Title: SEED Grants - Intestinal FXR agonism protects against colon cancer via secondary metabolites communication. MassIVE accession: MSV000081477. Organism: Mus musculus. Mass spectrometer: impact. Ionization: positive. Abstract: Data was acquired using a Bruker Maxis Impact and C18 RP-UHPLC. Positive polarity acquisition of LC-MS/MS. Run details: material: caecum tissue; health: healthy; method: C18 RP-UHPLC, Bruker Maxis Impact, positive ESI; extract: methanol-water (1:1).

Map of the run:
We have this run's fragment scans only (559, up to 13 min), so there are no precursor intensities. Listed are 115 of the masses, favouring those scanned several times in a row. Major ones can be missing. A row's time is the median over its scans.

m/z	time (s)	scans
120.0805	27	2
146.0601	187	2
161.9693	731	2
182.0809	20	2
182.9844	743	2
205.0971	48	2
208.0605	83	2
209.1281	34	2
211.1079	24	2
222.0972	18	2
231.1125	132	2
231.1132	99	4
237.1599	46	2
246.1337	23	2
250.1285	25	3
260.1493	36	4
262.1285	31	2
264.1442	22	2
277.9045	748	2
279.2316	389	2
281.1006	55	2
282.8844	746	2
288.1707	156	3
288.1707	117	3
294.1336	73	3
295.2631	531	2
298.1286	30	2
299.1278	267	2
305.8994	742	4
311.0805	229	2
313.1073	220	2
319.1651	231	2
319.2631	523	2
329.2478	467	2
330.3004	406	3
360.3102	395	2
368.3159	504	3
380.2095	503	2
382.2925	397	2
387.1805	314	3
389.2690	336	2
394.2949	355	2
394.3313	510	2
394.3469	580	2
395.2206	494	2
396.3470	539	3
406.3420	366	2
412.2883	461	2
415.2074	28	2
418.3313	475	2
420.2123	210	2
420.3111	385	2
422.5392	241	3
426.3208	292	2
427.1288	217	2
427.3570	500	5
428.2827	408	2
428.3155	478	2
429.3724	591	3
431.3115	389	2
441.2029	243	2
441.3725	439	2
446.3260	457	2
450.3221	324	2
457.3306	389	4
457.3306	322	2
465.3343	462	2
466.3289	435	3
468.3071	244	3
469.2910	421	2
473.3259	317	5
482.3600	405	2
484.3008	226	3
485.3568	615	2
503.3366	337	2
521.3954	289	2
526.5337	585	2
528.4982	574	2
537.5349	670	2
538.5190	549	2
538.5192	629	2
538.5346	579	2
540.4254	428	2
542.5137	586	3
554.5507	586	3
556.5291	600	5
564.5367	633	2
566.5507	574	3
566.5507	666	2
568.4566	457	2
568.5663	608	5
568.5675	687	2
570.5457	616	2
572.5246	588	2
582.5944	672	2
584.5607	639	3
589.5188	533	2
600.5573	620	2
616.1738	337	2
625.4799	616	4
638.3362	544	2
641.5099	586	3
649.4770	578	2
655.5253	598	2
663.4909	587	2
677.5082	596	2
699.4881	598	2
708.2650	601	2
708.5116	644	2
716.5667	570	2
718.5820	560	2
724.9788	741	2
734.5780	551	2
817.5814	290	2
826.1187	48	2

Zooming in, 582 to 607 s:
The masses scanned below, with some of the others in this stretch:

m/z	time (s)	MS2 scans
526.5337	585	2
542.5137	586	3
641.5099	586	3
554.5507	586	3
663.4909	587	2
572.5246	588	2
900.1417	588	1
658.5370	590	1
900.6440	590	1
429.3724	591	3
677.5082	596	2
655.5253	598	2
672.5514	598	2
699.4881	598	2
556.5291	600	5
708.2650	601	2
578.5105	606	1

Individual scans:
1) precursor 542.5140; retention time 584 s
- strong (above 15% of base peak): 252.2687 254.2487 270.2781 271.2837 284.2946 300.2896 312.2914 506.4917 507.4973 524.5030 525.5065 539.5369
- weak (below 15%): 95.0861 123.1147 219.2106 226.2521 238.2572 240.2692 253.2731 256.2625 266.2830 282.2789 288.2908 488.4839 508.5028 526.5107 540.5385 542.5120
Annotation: Likely formula C33H67NO4 ([M+H]+, ion C33H68NO4+). (p = 0.94). Class: Sphingolipids.
Peak formulas, by exact mass:
95.0861 C7H11+
219.2106 C16H27+
226.2521 C15H32N+
240.2692 C16H34N+
252.2687 C17H34N+
254.2487 C16H32NO+
256.2625 C16H34NO+
266.2830 C18H36N+
270.2781 C17H36NO+
282.2789 C18H36NO+
284.2946 C18H38NO+
300.2896 C18H38NO2+
488.4839 C33H62NO+ (3 H2O lost)
506.4917 C33H64NO2+ (2 H2O lost)
524.5030 C33H66NO3+ (H2O lost)
542.5120 precursor

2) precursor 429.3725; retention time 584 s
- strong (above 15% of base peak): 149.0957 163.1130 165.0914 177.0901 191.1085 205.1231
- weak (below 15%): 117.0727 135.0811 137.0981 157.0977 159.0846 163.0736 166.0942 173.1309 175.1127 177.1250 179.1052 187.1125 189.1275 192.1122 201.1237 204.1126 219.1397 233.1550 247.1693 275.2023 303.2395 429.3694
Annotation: The ion is C29H49O2+. A better scan would help confirm this. (p = 0.97).
Peak formulas, by exact mass:
135.0811 C9H11O+
149.0957 C10H13O+
165.0914 C10H13O2+
177.0901 C11H13O2+
189.1275 C13H17O+
429.3694 precursor

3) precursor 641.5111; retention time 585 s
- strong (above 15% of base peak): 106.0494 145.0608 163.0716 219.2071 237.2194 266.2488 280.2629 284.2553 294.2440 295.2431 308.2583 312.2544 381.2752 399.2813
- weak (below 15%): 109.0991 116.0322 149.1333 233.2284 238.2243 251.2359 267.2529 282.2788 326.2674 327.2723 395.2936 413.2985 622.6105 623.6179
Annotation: The ion is C36H69N2O7+. (p = 1.00). Class: Carboxylic acids and derivatives.
Peak formulas, by exact mass:
106.0494 C3H8NO3+
145.0608 C5H9N2O3+
163.0716 C5H11N2O4+
219.2071 C11H27N2O2+
251.2359 C17H31O+
266.2488 C17H32NO+
280.2629 C18H34NO+
282.2788 C18H36NO+
308.2583 C19H34NO2+
312.2544 C18H34NO3+
326.2674 C19H36NO3+
381.2752 C21H37N2O4+
413.2985 C22H41N2O5+

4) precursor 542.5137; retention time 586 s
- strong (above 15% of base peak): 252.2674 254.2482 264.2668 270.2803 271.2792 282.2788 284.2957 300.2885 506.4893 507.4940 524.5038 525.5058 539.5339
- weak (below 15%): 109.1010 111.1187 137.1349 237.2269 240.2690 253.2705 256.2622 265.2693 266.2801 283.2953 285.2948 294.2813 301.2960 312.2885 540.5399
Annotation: Likely formula C33H67NO4 ([M+H]+, ion C33H68NO4+). (p = 0.95).
Peak formulas, by exact mass:
109.1010 C8H13+
240.2690 C16H34N+
252.2674 C17H34N+
254.2482 C16H32NO+
256.2622 C16H34NO+
264.2668 C18H34N+
282.2788 C18H36NO+
284.2957 C18H38NO+
300.2885 C18H38NO2+
312.2885 C19H38NO2+
524.5038 C33H66NO3+ (H2O lost)

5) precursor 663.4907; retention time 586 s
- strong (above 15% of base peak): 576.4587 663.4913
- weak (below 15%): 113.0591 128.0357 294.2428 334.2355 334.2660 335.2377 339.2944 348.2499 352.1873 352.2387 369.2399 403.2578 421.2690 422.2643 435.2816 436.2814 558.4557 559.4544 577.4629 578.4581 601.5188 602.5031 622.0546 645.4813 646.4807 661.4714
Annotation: [M+Na]+ of C36H68N2O7; a weak lead is Topostin D (D640), CCCCCCCCCCCCCC(CC(=O)NCC(=O)NC(CO)C(=O)O)OC(=O)CCCCCCCCCCCC(C)C or something close to it. (p = 0.52). Class: Carboxylic acids and derivatives.
Peak formulas, by exact mass:
113.0591 C6H9O2+
294.2428 C18H32NO2+
348.2499 C19H35NNaO3+
403.2578 C21H36N2NaO4+
435.2816 C22H40N2NaO5+
559.4544 C32H63O7+
645.4813 C36H66N2NaO6+ (H2O lost)
663.4913 precursor

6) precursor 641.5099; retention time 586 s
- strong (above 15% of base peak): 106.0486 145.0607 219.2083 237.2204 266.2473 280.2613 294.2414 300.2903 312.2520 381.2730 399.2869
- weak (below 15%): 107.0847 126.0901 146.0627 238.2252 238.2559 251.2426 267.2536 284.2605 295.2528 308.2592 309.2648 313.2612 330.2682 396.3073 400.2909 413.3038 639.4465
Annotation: Comes out with scan 5, and the two masses fit one molecule, C36H68N2O7, as [M+Na]+ there and [M+H]+ here. So this ion is probably C36H69N2O7+.
Peak formulas, by exact mass:
107.0847 C8H11+
145.0607 C5H9N2O3+
237.2204 C16H29O+
266.2473 C17H32NO+
294.2414 C18H32NO2+
300.2903 C18H38NO2+
308.2592 C19H34NO2+
312.2520 C18H34NO3+
381.2730 C21H37N2O4+
Structure candidates for C36H68N2O7 [M+H]+, most likely first:
CC(C)CCCCCCCCCCCC(=O)OC(CCCCCCCCCCC(C)C)CC(=O)NCC(=O)NC(CO)C(=O)O, p=0.09
Topostin D (D640), CCCCCCCCCCCCCC(CC(=O)NCC(=O)NC(CO)C(=O)O)OC(=O)CCCCCCCCCCCC(C)C, p=0.09
NAGlySer 15:0/16:0, CCCCCCCCCCCCCCC(=O)OC(CCCCCCCC)CCCCCCC(=O)NCC(=O)NC(CO)C(=O)O, p=0.05
something else, p=0.77

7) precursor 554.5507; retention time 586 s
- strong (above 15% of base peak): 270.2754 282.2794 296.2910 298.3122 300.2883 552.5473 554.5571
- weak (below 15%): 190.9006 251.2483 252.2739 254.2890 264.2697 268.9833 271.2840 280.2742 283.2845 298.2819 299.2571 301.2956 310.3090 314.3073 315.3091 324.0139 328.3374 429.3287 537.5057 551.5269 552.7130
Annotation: Tentative composition C35H72NO3+.

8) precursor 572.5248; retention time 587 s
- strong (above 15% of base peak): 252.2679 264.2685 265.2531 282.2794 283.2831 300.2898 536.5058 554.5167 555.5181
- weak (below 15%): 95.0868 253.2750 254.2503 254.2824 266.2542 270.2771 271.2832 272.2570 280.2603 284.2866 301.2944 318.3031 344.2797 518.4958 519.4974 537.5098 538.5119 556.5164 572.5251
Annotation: Likely formula C34H69NO5 ([M+H]+, ion C34H70NO5+). (p = 0.99).
Peak formulas, by exact mass:
252.2679 C17H34N+
264.2685 C18H34N+
265.2531 C18H33O+
272.2570 C16H34NO2+
282.2794 C18H36NO+
300.2898 C18H38NO2+
572.5251 precursor

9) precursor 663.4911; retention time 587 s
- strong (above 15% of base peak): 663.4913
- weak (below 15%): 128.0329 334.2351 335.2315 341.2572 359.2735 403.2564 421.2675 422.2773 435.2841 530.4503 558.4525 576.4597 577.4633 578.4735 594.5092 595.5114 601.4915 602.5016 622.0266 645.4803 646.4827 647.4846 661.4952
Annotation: [M+Na]+ of C36H68N2O7; a weak lead is Topostin D (D640), CCCCCCCCCCCCCC(CC(=O)NCC(=O)NC(CO)C(=O)O)OC(=O)CCCCCCCCCCCC(C)C or something close to it. (p = 0.52). Class: Carboxylic acids and derivatives.
Peak formulas, by exact mass:
334.2351 C18H33NNaO3+
359.2735 C27H35+
403.2564 C21H36N2NaO4+
421.2675 C21H38N2NaO5+
435.2841 C22H40N2NaO5+
558.4525 C35H60NO4+
578.4735 C33H65NNaO5+ (C3H3NO2 lost)
594.5092 C36H68NO5+ (NNaO2 lost)
601.4915 C35H66N2NaO4+ (CH2O3 lost)
645.4803 C36H66N2NaO6+ (H2O lost)
663.4913 precursor

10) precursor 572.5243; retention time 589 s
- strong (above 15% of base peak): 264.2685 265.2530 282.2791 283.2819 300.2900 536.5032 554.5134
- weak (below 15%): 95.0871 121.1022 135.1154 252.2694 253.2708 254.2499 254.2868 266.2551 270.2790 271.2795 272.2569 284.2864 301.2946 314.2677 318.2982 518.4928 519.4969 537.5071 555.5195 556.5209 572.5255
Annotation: Likely formula C34H69NO5 ([M+H]+, ion C34H70NO5+). (p = 0.99).
Peak formulas, by exact mass:
252.2694 C17H34N+
264.2685 C18H34N+
265.2530 C18H33O+
270.2790 C17H36NO+
272.2569 C16H34NO2+
282.2791 C18H36NO+
300.2900 C18H38NO2+
318.2982 C18H40NO3+
536.5032 C34H66NO3+ (2 H2O lost)
554.5134 C34H68NO4+ (H2O lost)
572.5255 precursor

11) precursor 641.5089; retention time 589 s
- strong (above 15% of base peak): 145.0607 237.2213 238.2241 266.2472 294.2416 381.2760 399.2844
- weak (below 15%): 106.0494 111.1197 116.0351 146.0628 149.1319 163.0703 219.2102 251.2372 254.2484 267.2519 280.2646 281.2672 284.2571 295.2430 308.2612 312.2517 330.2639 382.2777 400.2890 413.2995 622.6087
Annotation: Elutes with scan 5, and the two masses fit one molecule, C36H68N2O7, as [M+Na]+ there and [M+H]+ here. So this ion is probably C36H69N2O7+.
Peak formulas, by exact mass:
106.0494 C3H8NO3+
145.0607 C5H9N2O3+
163.0703 C5H11N2O4+
219.2102 C16H27+
237.2213 C16H29O+
251.2372 C17H31O+
254.2484 C16H32NO+
266.2472 C17H32NO+
284.2571 C17H34NO2+
294.2416 C18H32NO2+
312.2517 C18H34NO3+
330.2639 C18H36NO4+
381.2760 C21H37N2O4+
399.2844 C21H39N2O5+
413.2995 C22H41N2O5+
Structure candidates for C36H68N2O7 [M+H]+, most likely first:
Topostin D (D640), CCCCCCCCCCCCCC(CC(=O)NCC(=O)NC(CO)C(=O)O)OC(=O)CCCCCCCCCCCC(C)C, p=0.21
CC(C)CCCCCCCCCCCC(=O)OC(CCCCCCCCCCC(C)C)CC(=O)NCC(=O)NC(CO)C(=O)O, p=0.20
NAGlySer 15:0/16:0, CCCCCCCCCCCCCCC(=O)OC(CCCCCCCC)CCCCCCC(=O)NCC(=O)NC(CO)C(=O)O, p=0.13
something else, p=0.46

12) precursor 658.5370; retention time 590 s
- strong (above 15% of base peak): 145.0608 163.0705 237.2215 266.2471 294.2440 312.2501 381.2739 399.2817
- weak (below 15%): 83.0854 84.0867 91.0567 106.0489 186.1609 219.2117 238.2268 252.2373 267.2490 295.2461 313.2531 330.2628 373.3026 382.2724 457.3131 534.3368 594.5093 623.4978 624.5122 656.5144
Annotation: Elutes with scan 5, and the two masses fit one molecule, C36H68N2O7, as [M+Na]+ there and [M+NH4]+ here. That would make the ion C36H72N3O7+.

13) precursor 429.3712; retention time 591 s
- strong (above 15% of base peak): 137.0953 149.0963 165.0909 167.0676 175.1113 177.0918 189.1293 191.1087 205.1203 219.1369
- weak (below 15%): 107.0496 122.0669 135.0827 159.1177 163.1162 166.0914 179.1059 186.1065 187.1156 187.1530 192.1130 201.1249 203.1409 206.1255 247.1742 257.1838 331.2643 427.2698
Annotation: Tentative composition C29H49O2+.

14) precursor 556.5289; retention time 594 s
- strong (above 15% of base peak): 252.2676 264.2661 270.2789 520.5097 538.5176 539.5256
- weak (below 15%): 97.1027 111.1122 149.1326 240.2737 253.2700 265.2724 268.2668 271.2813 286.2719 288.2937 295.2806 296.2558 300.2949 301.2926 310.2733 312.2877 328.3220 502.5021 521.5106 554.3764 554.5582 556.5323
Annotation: Likely formula C34H69NO4 ([M+H]+, ion C34H70NO4+). (p = 0.83). Class: Sphingolipids. A better scan would help confirm this.
Peak formulas, by exact mass:
149.1326 C11H17+
252.2676 C17H34N+
270.2789 C17H36NO+
312.2877 C19H38NO2+
328.3220 C20H42NO2+
520.5097 C34H66NO2+ (2 H2O lost)
538.5176 C34H68NO3+ (H2O lost)
556.5323 precursor

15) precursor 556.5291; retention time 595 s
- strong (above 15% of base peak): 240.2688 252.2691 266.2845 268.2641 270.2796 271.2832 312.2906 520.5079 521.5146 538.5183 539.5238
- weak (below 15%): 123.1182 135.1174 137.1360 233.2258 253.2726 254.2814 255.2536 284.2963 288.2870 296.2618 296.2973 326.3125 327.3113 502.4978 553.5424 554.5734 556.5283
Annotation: Likely formula C34H69NO4 ([M+H]+, ion C34H70NO4+). (p = 0.98). Class: Sphingolipids.
Peak formulas, by exact mass:
135.1174 C10H15+
233.2258 C17H29+
240.2688 C16H34N+
252.2691 C17H34N+
266.2845 C18H36N+
268.2641 C17H34NO+
270.2796 C17H36NO+
312.2906 C19H38NO2+
502.4978 C34H64NO+ (3 H2O lost)
520.5079 C34H66NO2+ (2 H2O lost)
538.5183 C34H68NO3+ (H2O lost)
556.5283 precursor

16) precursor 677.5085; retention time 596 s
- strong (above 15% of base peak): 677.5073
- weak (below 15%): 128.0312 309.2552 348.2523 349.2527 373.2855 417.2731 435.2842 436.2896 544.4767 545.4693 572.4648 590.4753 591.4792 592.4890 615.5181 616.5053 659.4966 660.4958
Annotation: Likely formula C37H70N2O7 ([M+Na]+, ion C37H70N2NaO7+). (p = 0.99). Class: Carboxylic acids and derivatives.
Peak formulas, by exact mass:
128.0312 C3H7NNaO3+
348.2523 C21H34NO3+
417.2731 C22H38N2NaO4+
435.2842 C22H40N2NaO5+
545.4693 C34H61N2O3+
592.4890 C34H67NNaO5+ (C3H3NO2 lost)
659.4966 C37H68N2NaO6+ (H2O lost)
677.5073 precursor
Structure candidates for C37H70N2O7 [M+Na]+, most likely first:
CC(C)CCCCCCCCCCCC(=O)OC(CCCCCCCCCCCC(C)C)CC(=O)NCC(=O)NC(CO)C(=O)O, p=0.48
NAGlySer 15:0/17:0, CCCCCCCCCCCCCCC(=O)OC(CCCCCCCC)CCCCCCCC(=O)NCC(=O)NC(CO)C(=O)O, p=0.07
CCCC(C)CCCCCCCCCC(CC(=O)NCC(=O)NC(CO)C(=O)O)OC(=O)CCCCCCCCCCCC(C)C, p=0.05
something else, p=0.40

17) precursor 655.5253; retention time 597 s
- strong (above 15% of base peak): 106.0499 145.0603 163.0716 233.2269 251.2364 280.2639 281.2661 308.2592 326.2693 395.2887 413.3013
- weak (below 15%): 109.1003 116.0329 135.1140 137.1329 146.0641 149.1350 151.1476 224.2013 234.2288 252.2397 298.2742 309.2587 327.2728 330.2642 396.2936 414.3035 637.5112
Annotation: Elutes with scan 16, and the two masses fit one molecule, C37H70N2O7, as [M+Na]+ there and [M+H]+ here. That would make the ion C37H71N2O7+.
Peak formulas, by exact mass:
106.0499 C3H8NO3+
109.1003 C8H13+
137.1329 C10H17+
145.0603 C5H9N2O3+
151.1476 C11H19+
163.0716 C5H11N2O4+
224.2013 C14H26NO+
233.2269 C17H29+
251.2364 C17H31O+
280.2639 C18H34NO+
298.2742 C18H36NO2+
308.2592 C19H34NO2+
309.2587 C23H33+
326.2693 C19H36NO3+
330.2642 C18H36NO4+
395.2887 C22H39N2O4+
413.3013 C22H41N2O5+
637.5112 C37H69N2O6+ (H2O lost)
Structure candidates for C37H70N2O7 [M+H]+, most likely first:
CC(C)CCCCCCCCCCCC(=O)OC(CCCCCCCCCCCC(C)C)CC(=O)NCC(=O)NC(CO)C(=O)O, p=0.49
NAGlySer 15:0/17:0, CCCCCCCCCCCCCCC(=O)OC(CCCCCCCC)CCCCCCCC(=O)NCC(=O)NC(CO)C(=O)O, p=0.05
something else, p=0.46

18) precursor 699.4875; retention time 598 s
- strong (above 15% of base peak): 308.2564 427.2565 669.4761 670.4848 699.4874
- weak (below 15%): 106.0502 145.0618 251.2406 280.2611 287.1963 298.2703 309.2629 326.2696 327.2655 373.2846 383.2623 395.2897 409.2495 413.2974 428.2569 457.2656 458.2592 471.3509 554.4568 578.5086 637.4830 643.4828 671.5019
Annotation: Elutes with scan 16, and together they fit one molecule, C37H70N2O7, as [M+Na]+ there and [M+2Na-H]+ here. Without that clue: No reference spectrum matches. No formula scored well. Losses from the precursor: CH2O to 669.4761. Fragments with one fitting formula: 106.0502 C3H8NO3+.

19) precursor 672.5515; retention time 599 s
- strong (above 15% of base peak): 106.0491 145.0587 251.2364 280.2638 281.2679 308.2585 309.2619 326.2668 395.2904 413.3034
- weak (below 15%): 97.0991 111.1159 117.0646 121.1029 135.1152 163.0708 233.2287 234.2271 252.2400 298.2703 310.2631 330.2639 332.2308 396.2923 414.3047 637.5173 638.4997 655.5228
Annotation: Comes out with scan 16, and together they fit one molecule, C37H70N2O7, as [M+Na]+ there and [M+NH4]+ here. The ion is then C37H74N3O7+.
Peak formulas, by exact mass:
106.0491 C3H8NO3+
111.1159 C8H15+
163.0708 C5H11N2O4+
251.2364 C17H31O+
280.2638 C18H34NO+
308.2585 C19H34NO2+
326.2668 C19H36NO3+
330.2639 C18H36NO4+
Structure candidates for C37H70N2O7 [M+NH4]+, most likely first:
CC(C)CCCCCCCCCCCC(=O)OC(CCCCCCCCCCCC(C)C)CC(=O)NCC(=O)NC(CO)C(=O)O, p=0.46
NAGlySer 15:0/17:0, CCCCCCCCCCCCCCC(=O)OC(CCCCCCCC)CCCCCCCC(=O)NCC(=O)NC(CO)C(=O)O, p=0.08
something else, p=0.46

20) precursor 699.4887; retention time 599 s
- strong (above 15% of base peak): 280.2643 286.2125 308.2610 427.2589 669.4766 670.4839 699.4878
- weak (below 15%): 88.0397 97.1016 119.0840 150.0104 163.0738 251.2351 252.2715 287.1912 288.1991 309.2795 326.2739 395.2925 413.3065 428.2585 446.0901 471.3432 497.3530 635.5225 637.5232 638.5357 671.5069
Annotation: Comes out with scan 16, and together they fit one molecule, C37H70N2O7, as [M+Na]+ there and [M+2Na-H]+ here. From this scan alone: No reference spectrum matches. No formula scored well. Losses from the precursor: CH2O to 669.4766. Fragments with one fitting formula: 97.1016 C7H13+, 88.0397 C3H6NO2+.

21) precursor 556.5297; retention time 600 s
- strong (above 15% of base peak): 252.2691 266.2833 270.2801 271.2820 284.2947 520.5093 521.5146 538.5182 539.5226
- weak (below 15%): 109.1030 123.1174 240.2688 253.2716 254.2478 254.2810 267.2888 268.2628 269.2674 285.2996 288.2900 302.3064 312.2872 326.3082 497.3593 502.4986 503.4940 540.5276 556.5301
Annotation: Likely formula C34H69NO4 ([M+H]+, ion C34H70NO4+). (p = 0.96). Class: Sphingolipids.
Peak formulas, by exact mass:
240.2688 C16H34N+
252.2691 C17H34N+
254.2478 C16H32NO+
266.2833 C18H36N+
268.2628 C17H34NO+
270.2801 C17H36NO+
284.2947 C18H38NO+
288.2900 C17H38NO2+
302.3064 C18H40NO2+
502.4986 C34H64NO+ (3 H2O lost)
520.5093 C34H66NO2+ (2 H2O lost)
538.5182 C34H68NO3+ (H2O lost)
556.5301 precursor

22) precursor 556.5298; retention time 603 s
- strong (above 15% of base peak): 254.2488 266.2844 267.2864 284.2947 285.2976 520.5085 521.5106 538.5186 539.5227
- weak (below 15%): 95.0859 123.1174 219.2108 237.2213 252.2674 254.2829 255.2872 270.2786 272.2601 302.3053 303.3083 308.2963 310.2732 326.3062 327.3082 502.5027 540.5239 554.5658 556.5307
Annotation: Probably Cer 34:0;O3, C34H69NO4, as [M+H]+. (p = 0.87).
Peak formulas, by exact mass:
95.0859 C7H11+
219.2108 C16H27+
237.2213 C16H29O+
254.2829 C17H36N+
266.2844 C18H36N+
270.2786 C17H36NO+
284.2947 C18H38NO+
302.3053 C18H40NO2+
326.3062 C20H40NO2+
520.5085 C34H66NO2+ (2 H2O lost)
538.5186 C34H68NO3+ (H2O lost)
556.5307 precursor

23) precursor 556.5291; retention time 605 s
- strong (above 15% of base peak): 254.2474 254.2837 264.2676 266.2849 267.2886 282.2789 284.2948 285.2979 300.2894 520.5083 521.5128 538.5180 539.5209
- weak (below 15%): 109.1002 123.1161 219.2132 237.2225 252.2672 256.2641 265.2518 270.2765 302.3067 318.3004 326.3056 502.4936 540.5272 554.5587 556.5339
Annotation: Probably Cer 34:0;O3, C34H69NO4, as [M+H]+. (p = 0.85).
Peak formulas, by exact mass:
109.1002 C8H13+
123.1161 C9H15+
252.2672 C17H34N+
254.2474 C16H32NO+
254.2837 C17H36N+
256.2641 C16H34NO+
264.2676 C18H34N+
265.2518 C18H33O+
266.2849 C18H36N+
282.2789 C18H36NO+
284.2948 C18H38NO+
300.2894 C18H38NO2+
318.3004 C18H40NO3+
326.3056 C20H40NO2+
520.5083 C34H66NO2+ (2 H2O lost)
538.5180 C34H68NO3+ (H2O lost)
556.5339 precursor

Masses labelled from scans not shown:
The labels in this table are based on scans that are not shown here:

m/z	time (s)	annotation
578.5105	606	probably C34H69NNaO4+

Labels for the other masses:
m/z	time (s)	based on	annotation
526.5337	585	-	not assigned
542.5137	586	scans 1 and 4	probably C33H67NO4 [M+H]+
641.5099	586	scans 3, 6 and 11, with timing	probably [M+H]+ of the molecule that gives 663.4909 (tentatively Topostin D (D640) or an isomer)
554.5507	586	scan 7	tentatively C35H72NO3+
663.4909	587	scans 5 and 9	tentatively Topostin D (D640) or an isomer, C36H68N2O7 [M+Na]+
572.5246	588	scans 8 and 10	probably C34H69NO5 [M+H]+
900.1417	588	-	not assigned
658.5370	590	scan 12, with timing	probably [M+NH4]+ of the molecule that gives 663.4909 (tentatively Topostin D (D640) or an isomer)
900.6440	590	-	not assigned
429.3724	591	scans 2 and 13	probably C29H49O2+
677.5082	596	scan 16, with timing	probably [M+Na]+ of the molecule that gives 655.5253 (C37H70N2O7)
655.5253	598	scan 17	probably C37H70N2O7 [M+H]+
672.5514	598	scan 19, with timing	probably [M+NH4]+ of the molecule that gives 655.5253 (C37H70N2O7)
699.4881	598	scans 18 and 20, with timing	probably [M+2Na-H]+ of the molecule that gives 655.5253 (C37H70N2O7)
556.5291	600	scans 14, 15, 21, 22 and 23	likely Cer 34:0;O3, C34H69NO4 [M+H]+
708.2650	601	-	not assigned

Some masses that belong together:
- At 587 s, 3 masses probably come from one molecule, tentatively Topostin D (D640) or an isomer (C36H68N2O7): 663.4909 [M+Na]+, 641.5099 [M+H]+ and 658.5370 [M+NH4]+.
- At 598 s, 4 masses probably come from one molecule, C37H70N2O7: 655.5253 [M+H]+, 677.5082 [M+Na]+, 672.5514 [M+NH4]+ and 699.4881 [M+2Na-H]+.